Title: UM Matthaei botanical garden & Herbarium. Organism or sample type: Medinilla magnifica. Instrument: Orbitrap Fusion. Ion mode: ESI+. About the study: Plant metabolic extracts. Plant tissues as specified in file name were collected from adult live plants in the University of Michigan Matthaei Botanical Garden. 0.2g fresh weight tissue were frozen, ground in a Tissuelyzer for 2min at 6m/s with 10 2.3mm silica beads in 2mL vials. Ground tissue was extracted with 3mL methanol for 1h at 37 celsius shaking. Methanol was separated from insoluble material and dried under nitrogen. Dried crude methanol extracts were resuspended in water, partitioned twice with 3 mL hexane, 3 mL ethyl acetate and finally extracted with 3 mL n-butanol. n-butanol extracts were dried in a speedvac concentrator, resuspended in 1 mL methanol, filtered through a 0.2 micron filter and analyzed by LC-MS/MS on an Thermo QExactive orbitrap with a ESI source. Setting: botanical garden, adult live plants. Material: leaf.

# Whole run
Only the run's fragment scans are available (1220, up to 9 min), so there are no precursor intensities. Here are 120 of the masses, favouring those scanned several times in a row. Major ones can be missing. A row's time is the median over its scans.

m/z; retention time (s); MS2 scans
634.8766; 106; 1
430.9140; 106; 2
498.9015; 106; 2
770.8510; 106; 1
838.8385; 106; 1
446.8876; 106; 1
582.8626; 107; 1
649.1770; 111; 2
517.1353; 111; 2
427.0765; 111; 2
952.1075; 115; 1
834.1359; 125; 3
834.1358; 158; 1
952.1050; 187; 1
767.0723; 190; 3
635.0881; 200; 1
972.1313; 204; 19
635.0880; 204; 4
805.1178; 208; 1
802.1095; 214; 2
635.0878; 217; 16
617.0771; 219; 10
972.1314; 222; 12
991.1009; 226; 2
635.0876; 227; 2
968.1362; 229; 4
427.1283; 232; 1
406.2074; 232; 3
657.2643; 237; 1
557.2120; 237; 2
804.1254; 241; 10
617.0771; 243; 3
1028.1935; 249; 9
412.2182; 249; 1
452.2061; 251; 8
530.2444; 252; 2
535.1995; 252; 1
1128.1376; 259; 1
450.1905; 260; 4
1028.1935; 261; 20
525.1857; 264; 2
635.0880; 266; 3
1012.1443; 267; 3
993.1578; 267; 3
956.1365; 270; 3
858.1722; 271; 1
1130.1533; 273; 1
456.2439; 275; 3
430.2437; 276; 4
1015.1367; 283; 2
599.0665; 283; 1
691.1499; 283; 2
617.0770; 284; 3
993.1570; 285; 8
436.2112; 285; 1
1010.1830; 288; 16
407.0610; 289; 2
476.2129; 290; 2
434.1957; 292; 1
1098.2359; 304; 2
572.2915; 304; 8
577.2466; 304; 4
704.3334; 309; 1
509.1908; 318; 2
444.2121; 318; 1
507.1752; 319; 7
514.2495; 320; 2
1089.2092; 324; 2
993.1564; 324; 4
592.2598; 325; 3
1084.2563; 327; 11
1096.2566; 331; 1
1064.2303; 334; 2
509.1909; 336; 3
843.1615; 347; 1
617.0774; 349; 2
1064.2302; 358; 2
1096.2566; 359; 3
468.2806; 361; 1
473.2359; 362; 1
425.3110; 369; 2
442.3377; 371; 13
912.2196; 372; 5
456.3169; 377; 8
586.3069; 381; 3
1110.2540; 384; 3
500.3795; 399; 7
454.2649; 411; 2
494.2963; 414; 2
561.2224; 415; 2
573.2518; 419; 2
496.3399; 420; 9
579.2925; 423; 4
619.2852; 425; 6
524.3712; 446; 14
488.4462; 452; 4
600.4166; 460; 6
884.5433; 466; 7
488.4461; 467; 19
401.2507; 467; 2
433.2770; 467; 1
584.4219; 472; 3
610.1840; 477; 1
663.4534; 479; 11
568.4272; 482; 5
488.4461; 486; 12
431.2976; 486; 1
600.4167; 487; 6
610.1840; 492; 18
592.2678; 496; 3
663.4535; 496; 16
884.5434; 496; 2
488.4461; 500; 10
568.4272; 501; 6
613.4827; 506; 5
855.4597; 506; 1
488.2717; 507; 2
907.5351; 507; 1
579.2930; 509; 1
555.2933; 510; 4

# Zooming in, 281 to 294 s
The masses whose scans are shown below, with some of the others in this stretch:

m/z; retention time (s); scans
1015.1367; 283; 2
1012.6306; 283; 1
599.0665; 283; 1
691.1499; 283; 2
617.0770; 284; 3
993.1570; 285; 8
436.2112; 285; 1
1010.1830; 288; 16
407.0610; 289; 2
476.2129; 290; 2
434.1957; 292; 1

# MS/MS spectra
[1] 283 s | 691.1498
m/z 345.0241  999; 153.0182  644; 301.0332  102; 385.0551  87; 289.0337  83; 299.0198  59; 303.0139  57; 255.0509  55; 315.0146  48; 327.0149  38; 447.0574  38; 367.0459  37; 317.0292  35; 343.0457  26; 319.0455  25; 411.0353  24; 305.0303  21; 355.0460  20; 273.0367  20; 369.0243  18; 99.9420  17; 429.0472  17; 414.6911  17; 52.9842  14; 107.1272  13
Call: Tentative composition C31H31O18+. This scan alone may not settle the call.
Annotated peaks:
m/z 153.0182 C7H5O4+
m/z 255.0509 C11H11O7+
m/z 289.0337 C14H9O7+
m/z 301.0332 C15H9O7+
m/z 345.0241 C16H9O9+
m/z 385.0551 C19H13O9+

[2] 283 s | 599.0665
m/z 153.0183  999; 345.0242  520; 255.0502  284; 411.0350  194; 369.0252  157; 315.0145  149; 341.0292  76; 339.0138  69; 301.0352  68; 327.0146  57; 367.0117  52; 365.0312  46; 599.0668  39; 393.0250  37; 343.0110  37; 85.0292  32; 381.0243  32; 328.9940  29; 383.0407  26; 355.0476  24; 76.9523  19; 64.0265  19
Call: The ion is C27H19O16+.
Annotated peaks:
m/z 153.0183 C7H5O4+
m/z 255.0502 C11H11O7+
m/z 301.0352 C15H9O7+
m/z 341.0292 C17H9O8+
m/z 345.0242 C16H9O9+
m/z 411.0350 C20H11O10+
m/z 599.0668 C27H19O16+ (precursor)

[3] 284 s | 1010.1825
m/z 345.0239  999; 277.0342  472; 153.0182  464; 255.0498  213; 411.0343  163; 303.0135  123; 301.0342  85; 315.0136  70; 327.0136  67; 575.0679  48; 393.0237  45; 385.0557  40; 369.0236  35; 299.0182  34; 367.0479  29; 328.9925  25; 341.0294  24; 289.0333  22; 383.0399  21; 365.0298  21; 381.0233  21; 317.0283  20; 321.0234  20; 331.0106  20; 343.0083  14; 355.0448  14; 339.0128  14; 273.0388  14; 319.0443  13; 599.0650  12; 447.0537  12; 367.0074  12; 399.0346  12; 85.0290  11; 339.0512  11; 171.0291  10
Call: Tentative composition C45H40NO26+. Another ion of the same compound would help confirm this.
Annotated peaks:
m/z 153.0182 C7H5O4+
m/z 255.0498 C11H11O7+
m/z 277.0342 C13H9O7+
m/z 301.0342 C15H9O7+
m/z 345.0239 C16H9O9+
m/z 385.0557 C19H13O9+
m/z 411.0343 C20H11O10+
m/z 575.0679 C25H19O16+

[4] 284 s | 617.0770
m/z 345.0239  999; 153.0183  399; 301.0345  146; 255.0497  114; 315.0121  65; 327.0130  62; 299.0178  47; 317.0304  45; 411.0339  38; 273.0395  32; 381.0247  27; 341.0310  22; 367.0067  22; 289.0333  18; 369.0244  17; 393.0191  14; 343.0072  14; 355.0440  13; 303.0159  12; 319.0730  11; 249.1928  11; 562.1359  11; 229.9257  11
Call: Ion C27H21O17+, likely [M+H]+ of C27H20O17; structure open. Class: Tannins.
Annotated peaks:
m/z 153.0183 C7H5O4+
m/z 255.0497 C11H11O7+
m/z 301.0345 C15H9O7+
m/z 317.0304 C15H9O8+
m/z 345.0239 C16H9O9+

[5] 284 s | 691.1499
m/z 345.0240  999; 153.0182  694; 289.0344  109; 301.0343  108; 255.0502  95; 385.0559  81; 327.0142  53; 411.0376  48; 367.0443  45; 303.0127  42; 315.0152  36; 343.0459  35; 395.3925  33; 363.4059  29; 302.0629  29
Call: Tentative composition C31H31O18+. This scan alone may not settle the call.
Annotated peaks:
m/z 153.0182 C7H5O4+
m/z 255.0502 C11H11O7+
m/z 289.0344 C14H9O7+
m/z 301.0343 C15H9O7+
m/z 345.0240 C16H9O9+
m/z 367.0443 C19H11O8+
m/z 385.0559 C19H13O9+

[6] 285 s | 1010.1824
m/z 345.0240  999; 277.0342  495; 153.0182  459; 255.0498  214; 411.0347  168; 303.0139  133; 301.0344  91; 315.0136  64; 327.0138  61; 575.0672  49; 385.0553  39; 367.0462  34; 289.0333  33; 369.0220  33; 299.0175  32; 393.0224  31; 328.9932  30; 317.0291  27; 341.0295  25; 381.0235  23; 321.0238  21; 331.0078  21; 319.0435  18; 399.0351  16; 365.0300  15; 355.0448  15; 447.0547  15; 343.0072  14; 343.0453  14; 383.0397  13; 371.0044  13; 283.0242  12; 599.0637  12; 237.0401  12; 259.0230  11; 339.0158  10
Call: Tentative composition C45H40NO26+. Another ion of the same compound would help confirm this.
Annotated peaks:
m/z 153.0182 C7H5O4+
m/z 255.0498 C11H11O7+
m/z 277.0342 C13H9O7+
m/z 301.0344 C15H9O7+
m/z 345.0240 C16H9O9+
m/z 411.0347 C20H11O10+
m/z 575.0672 C25H19O16+

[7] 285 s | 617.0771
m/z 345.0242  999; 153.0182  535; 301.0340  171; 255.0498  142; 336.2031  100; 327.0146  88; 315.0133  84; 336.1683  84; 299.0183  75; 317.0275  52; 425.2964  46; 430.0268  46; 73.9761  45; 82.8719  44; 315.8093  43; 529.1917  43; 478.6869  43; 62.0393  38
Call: Ion C27H21O17+, likely [M+H]+ of C27H20O17; structure open. Class: Tannins.
Annotated peaks:
m/z 153.0182 C7H5O4+
m/z 255.0498 C11H11O7+
m/z 301.0340 C15H9O7+
m/z 345.0242 C16H9O9+

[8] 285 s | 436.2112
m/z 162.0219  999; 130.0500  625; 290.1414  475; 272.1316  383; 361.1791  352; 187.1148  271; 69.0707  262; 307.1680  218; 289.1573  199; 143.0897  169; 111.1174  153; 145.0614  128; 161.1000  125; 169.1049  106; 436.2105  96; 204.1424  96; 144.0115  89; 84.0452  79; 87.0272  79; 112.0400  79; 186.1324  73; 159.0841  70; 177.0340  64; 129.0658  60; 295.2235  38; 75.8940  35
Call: Ion C18H34N3O7S+, likely [M+H]+ of C18H33N3O7S; structure open. Class: Carboxylic acids and derivatives.
Annotated peaks:
m/z 69.0707 C5H9+
m/z 84.0452 C4H6NO+
m/z 87.0272 C4H7S+
m/z 111.1174 C8H15+
m/z 112.0400 C5H6NO2+
m/z 129.0658 C5H9N2O2+
m/z 130.0500 C5H8NO3+
m/z 143.0897 C8H15S+
m/z 144.0115 C5H6NO2S+
m/z 145.0614 C5H9N2O3+
m/z 159.0841 C8H15OS+
m/z 161.1000 C8H17OS+
m/z 162.0219 C5H8NO3S+
m/z 169.1049 C10H17S+
m/z 187.1148 C10H19OS+
m/z 204.1424 C10H22NOS+
m/z 272.1316 C13H22NO3S+
m/z 289.1573 C13H25N2O3S+
m/z 290.1414 C13H24NO4S+
m/z 307.1680 C13H27N2O4S+
m/z 361.1791 C16H29N2O5S+ (loss of C2H5NO2)
m/z 436.2105 C18H34N3O7S+ (precursor)

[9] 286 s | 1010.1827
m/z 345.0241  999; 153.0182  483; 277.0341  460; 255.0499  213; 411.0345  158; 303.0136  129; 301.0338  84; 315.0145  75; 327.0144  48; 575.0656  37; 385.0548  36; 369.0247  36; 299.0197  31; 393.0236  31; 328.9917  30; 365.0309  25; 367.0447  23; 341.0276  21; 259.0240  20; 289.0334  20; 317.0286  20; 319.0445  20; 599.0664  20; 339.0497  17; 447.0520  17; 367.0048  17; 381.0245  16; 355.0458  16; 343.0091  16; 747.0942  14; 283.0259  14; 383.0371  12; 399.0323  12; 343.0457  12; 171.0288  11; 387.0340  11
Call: Tentative composition C45H40NO26+. Another ion of the same compound would help confirm this.
Annotated peaks:
m/z 153.0182 C7H5O4+
m/z 255.0499 C11H11O7+
m/z 277.0341 C13H9O7+
m/z 301.0338 C15H9O7+
m/z 345.0241 C16H9O9+
m/z 411.0345 C20H11O10+

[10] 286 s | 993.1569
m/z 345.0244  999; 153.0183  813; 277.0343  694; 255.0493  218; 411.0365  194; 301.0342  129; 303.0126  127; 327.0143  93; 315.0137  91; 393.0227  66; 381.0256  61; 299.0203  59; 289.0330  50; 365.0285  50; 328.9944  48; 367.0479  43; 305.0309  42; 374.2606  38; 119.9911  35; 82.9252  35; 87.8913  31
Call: Tentative composition C43H38NaO26+. Another ion of the same compound would help confirm this.
Annotated peaks:
m/z 153.0183 C7H5O4+
m/z 255.0493 C11H11O7+
m/z 277.0343 C13H9O7+
m/z 289.0330 C12H10NaO7+
m/z 301.0342 C15H9O7+
m/z 305.0309 C14H9O8+
m/z 345.0244 C16H9O9+
m/z 367.0479 C10H16NaO13+

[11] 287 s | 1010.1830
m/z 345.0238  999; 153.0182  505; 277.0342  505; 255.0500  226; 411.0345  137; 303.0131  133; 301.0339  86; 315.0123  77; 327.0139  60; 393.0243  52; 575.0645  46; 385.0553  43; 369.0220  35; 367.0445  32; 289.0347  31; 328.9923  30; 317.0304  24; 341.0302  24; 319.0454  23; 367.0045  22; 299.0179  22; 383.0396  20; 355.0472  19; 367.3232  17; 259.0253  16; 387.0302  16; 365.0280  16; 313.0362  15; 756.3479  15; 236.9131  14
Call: Tentative composition C45H40NO26+. Another ion of the same compound would help confirm this.
Annotated peaks:
m/z 153.0182 C7H5O4+
m/z 255.0500 C11H11O7+
m/z 277.0342 C13H9O7+
m/z 301.0339 C15H9O7+
m/z 345.0238 C16H9O9+
m/z 385.0553 C19H13O9+
m/z 411.0345 C20H11O10+

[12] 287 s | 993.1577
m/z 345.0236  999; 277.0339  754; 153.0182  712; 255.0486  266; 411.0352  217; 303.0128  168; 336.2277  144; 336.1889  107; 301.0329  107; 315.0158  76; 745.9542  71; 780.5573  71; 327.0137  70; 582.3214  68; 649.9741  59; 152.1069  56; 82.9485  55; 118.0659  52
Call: Tentative composition C43H38NaO26+. Another ion of the same compound would help confirm this.
Annotated peaks:
m/z 153.0182 C7H5O4+
m/z 255.0486 C9H12NaO7+
m/z 277.0339 C13H9O7+
m/z 301.0329 C13H10NaO7+
m/z 336.1889 C26H24+•
m/z 411.0352 C20H11O10+

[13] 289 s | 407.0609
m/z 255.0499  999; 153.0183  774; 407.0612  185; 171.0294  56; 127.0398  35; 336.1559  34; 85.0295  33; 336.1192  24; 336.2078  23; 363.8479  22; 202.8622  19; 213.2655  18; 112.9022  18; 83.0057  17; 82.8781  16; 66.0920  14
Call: Formula candidates: C18H15O11+, score 0.91. Assuming C18H15O11+: assigned product ions: 255.0499 C11H11O7+, 171.0294 C7H7O5+, 153.0183 C7H5O4+.

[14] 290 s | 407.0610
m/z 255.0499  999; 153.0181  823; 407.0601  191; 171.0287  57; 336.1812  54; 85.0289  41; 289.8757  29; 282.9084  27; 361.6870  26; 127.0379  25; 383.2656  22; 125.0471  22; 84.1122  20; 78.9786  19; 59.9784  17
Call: Formula candidates: C18H15O11+, score 0.92. Assuming C18H15O11+: peaks explained: 255.0499 C11H11O7+, 171.0287 C7H7O5+, 153.0181 C7H5O4+, 85.0289 C4H5O2+.

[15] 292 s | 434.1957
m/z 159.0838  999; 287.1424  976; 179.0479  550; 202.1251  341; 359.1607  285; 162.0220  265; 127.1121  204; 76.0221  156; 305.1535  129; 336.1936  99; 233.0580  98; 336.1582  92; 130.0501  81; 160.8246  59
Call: Ion C18H32N3O7S+, likely [M+H]+ of C18H31N3O7S; structure open. Class: Carboxylic acids and derivatives.
Annotated peaks:
m/z 76.0221 C2H6NS+
m/z 127.1121 C8H15O+
m/z 130.0501 C5H8NO3+
m/z 159.0838 C8H15OS+
m/z 162.0220 C5H8NO3S+
m/z 287.1424 C13H23N2O3S+
m/z 305.1535 C13H25N2O4S+
m/z 336.1582 C13H26N3O5S+ (loss of C5H6O2)
m/z 336.1936 C17H26N3O4+
Candidates for C18H31N3O7S [M+H]+, with the chance of each:
CCCCCC(=O)CCSCC(NC(=O)CCC(N)C(=O)O)C(=O)NCC(=O)O (in silico): 0.21
not listed: 0.79

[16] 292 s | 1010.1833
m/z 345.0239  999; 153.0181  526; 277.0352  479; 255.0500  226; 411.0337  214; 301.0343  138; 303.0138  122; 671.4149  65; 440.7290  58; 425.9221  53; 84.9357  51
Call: Tentative composition C45H40NO26+. Another ion of the same compound would help confirm this.
Annotated peaks:
m/z 153.0181 C7H5O4+
m/z 255.0500 C11H11O7+
m/z 277.0352 C13H9O7+
m/z 301.0343 C15H9O7+
m/z 345.0239 C16H9O9+
m/z 411.0337 C20H11O10+

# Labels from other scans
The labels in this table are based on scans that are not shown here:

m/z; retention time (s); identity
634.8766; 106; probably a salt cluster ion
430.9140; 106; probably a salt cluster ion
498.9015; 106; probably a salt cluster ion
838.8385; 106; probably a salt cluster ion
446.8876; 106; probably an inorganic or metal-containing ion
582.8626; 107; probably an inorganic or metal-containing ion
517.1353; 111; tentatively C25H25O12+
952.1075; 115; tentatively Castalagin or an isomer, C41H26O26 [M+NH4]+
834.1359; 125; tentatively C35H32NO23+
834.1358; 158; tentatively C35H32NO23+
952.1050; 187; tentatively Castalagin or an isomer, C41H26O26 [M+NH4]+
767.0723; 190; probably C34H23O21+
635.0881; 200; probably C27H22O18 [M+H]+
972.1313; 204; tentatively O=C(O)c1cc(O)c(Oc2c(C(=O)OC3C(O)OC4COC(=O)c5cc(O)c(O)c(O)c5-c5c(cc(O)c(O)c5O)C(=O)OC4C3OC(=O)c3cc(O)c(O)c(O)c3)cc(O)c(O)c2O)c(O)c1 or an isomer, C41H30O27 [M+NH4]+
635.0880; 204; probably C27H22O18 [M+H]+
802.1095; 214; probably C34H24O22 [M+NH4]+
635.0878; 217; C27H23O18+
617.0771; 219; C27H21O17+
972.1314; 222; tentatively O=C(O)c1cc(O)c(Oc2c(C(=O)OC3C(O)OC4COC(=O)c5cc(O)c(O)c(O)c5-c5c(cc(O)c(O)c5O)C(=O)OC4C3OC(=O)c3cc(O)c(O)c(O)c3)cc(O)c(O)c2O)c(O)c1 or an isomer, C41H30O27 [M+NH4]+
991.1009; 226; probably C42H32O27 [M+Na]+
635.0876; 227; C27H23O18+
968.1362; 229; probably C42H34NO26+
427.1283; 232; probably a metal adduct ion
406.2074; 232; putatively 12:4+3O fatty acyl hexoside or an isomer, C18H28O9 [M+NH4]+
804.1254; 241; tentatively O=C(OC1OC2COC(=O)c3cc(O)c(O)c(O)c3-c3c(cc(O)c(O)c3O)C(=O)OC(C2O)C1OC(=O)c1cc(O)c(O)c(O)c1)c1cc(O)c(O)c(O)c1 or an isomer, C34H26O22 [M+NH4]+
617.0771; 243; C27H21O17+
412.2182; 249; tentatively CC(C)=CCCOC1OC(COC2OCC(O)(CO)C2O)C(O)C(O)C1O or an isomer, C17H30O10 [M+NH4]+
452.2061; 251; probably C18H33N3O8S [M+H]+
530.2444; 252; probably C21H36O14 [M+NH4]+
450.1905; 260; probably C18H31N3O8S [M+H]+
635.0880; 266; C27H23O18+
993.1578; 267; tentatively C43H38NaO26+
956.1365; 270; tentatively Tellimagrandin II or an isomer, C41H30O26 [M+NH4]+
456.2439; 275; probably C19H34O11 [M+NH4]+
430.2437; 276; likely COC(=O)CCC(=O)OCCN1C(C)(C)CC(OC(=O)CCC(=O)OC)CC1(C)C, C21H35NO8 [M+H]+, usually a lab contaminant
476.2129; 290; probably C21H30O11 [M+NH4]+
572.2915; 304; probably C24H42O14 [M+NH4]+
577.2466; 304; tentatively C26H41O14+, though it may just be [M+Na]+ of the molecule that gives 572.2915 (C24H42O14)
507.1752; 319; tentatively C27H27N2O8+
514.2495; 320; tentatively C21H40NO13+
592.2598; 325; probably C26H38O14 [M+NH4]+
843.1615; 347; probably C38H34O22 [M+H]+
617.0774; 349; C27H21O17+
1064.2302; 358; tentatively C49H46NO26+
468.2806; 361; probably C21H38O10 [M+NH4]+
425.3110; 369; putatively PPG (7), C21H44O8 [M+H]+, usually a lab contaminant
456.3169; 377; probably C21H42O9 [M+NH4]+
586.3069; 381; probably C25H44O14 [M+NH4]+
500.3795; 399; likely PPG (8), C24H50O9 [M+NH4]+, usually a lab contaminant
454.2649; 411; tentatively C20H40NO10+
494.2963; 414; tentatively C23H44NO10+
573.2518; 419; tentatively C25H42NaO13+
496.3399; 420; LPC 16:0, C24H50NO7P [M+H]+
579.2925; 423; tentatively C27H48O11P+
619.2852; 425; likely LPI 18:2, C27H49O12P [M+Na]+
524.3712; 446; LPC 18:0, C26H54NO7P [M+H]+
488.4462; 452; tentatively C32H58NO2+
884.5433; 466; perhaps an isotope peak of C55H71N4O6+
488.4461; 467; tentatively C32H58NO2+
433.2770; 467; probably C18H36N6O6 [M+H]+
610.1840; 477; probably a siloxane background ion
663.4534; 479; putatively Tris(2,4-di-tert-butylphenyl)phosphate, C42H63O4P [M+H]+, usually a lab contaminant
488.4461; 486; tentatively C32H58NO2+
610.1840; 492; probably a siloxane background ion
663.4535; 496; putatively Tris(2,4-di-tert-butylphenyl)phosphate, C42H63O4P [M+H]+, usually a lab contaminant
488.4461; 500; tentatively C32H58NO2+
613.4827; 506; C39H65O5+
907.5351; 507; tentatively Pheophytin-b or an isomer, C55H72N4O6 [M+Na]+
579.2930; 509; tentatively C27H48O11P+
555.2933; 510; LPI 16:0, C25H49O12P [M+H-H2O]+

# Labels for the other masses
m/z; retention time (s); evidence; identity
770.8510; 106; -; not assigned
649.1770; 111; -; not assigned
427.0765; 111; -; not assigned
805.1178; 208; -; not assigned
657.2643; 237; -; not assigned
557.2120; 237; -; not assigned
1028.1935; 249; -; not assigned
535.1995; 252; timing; probably [M+Na]+ of the molecule that gives 530.2444 (C21H36O14)
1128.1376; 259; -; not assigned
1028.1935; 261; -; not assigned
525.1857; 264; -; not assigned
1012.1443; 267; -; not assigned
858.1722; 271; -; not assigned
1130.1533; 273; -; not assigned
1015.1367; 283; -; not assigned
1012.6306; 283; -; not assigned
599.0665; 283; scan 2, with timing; probably [M+H-H2O]+ of the molecule that gives 617.0770 (C27H20O17)
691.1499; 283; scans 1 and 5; tentatively C31H31O18+
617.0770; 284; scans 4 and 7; probably C27H20O17 [M+H]+
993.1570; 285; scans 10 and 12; tentatively C43H38NaO26+
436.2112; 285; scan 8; probably C18H33N3O7S [M+H]+
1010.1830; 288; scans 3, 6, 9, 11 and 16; tentatively C45H40NO26+
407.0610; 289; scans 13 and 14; not assigned
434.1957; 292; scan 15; probably C18H31N3O7S [M+H]+
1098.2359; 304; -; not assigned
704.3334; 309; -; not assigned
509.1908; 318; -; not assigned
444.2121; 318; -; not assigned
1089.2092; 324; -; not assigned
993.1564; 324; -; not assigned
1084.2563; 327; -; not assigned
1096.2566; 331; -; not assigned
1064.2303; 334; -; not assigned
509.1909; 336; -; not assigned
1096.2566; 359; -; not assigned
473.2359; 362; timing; probably [M+Na]+ of the molecule that gives 468.2806 (C21H38O10)
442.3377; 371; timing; probably [M+NH4]+ of the molecule that gives 425.3110 (putatively PPG (7)), usually a lab contaminant
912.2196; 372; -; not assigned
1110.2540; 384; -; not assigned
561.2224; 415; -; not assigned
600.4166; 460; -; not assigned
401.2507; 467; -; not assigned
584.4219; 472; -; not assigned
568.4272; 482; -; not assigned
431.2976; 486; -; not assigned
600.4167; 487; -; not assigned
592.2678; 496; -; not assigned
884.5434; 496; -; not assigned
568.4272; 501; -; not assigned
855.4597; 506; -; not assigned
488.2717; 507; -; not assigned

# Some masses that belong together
- At 252 s, 2 masses probably come from one molecule, C21H36O14: 530.2444 [M+NH4]+ and 535.1995 [M+Na]+.
- At 284 s, 2 masses probably come from one molecule, C27H20O17: 617.0770 [M+H]+ and 599.0665 [M+H-H2O]+.
- At 361 s, 2 masses probably come from one molecule, C21H38O10: 468.2806 [M+NH4]+ and 473.2359 [M+Na]+.
- At 369 s, 2 masses probably come from one molecule, putatively PPG (7) (C21H44O8), usually a lab contaminant: 425.3110 [M+H]+ and 442.3377 [M+NH4]+.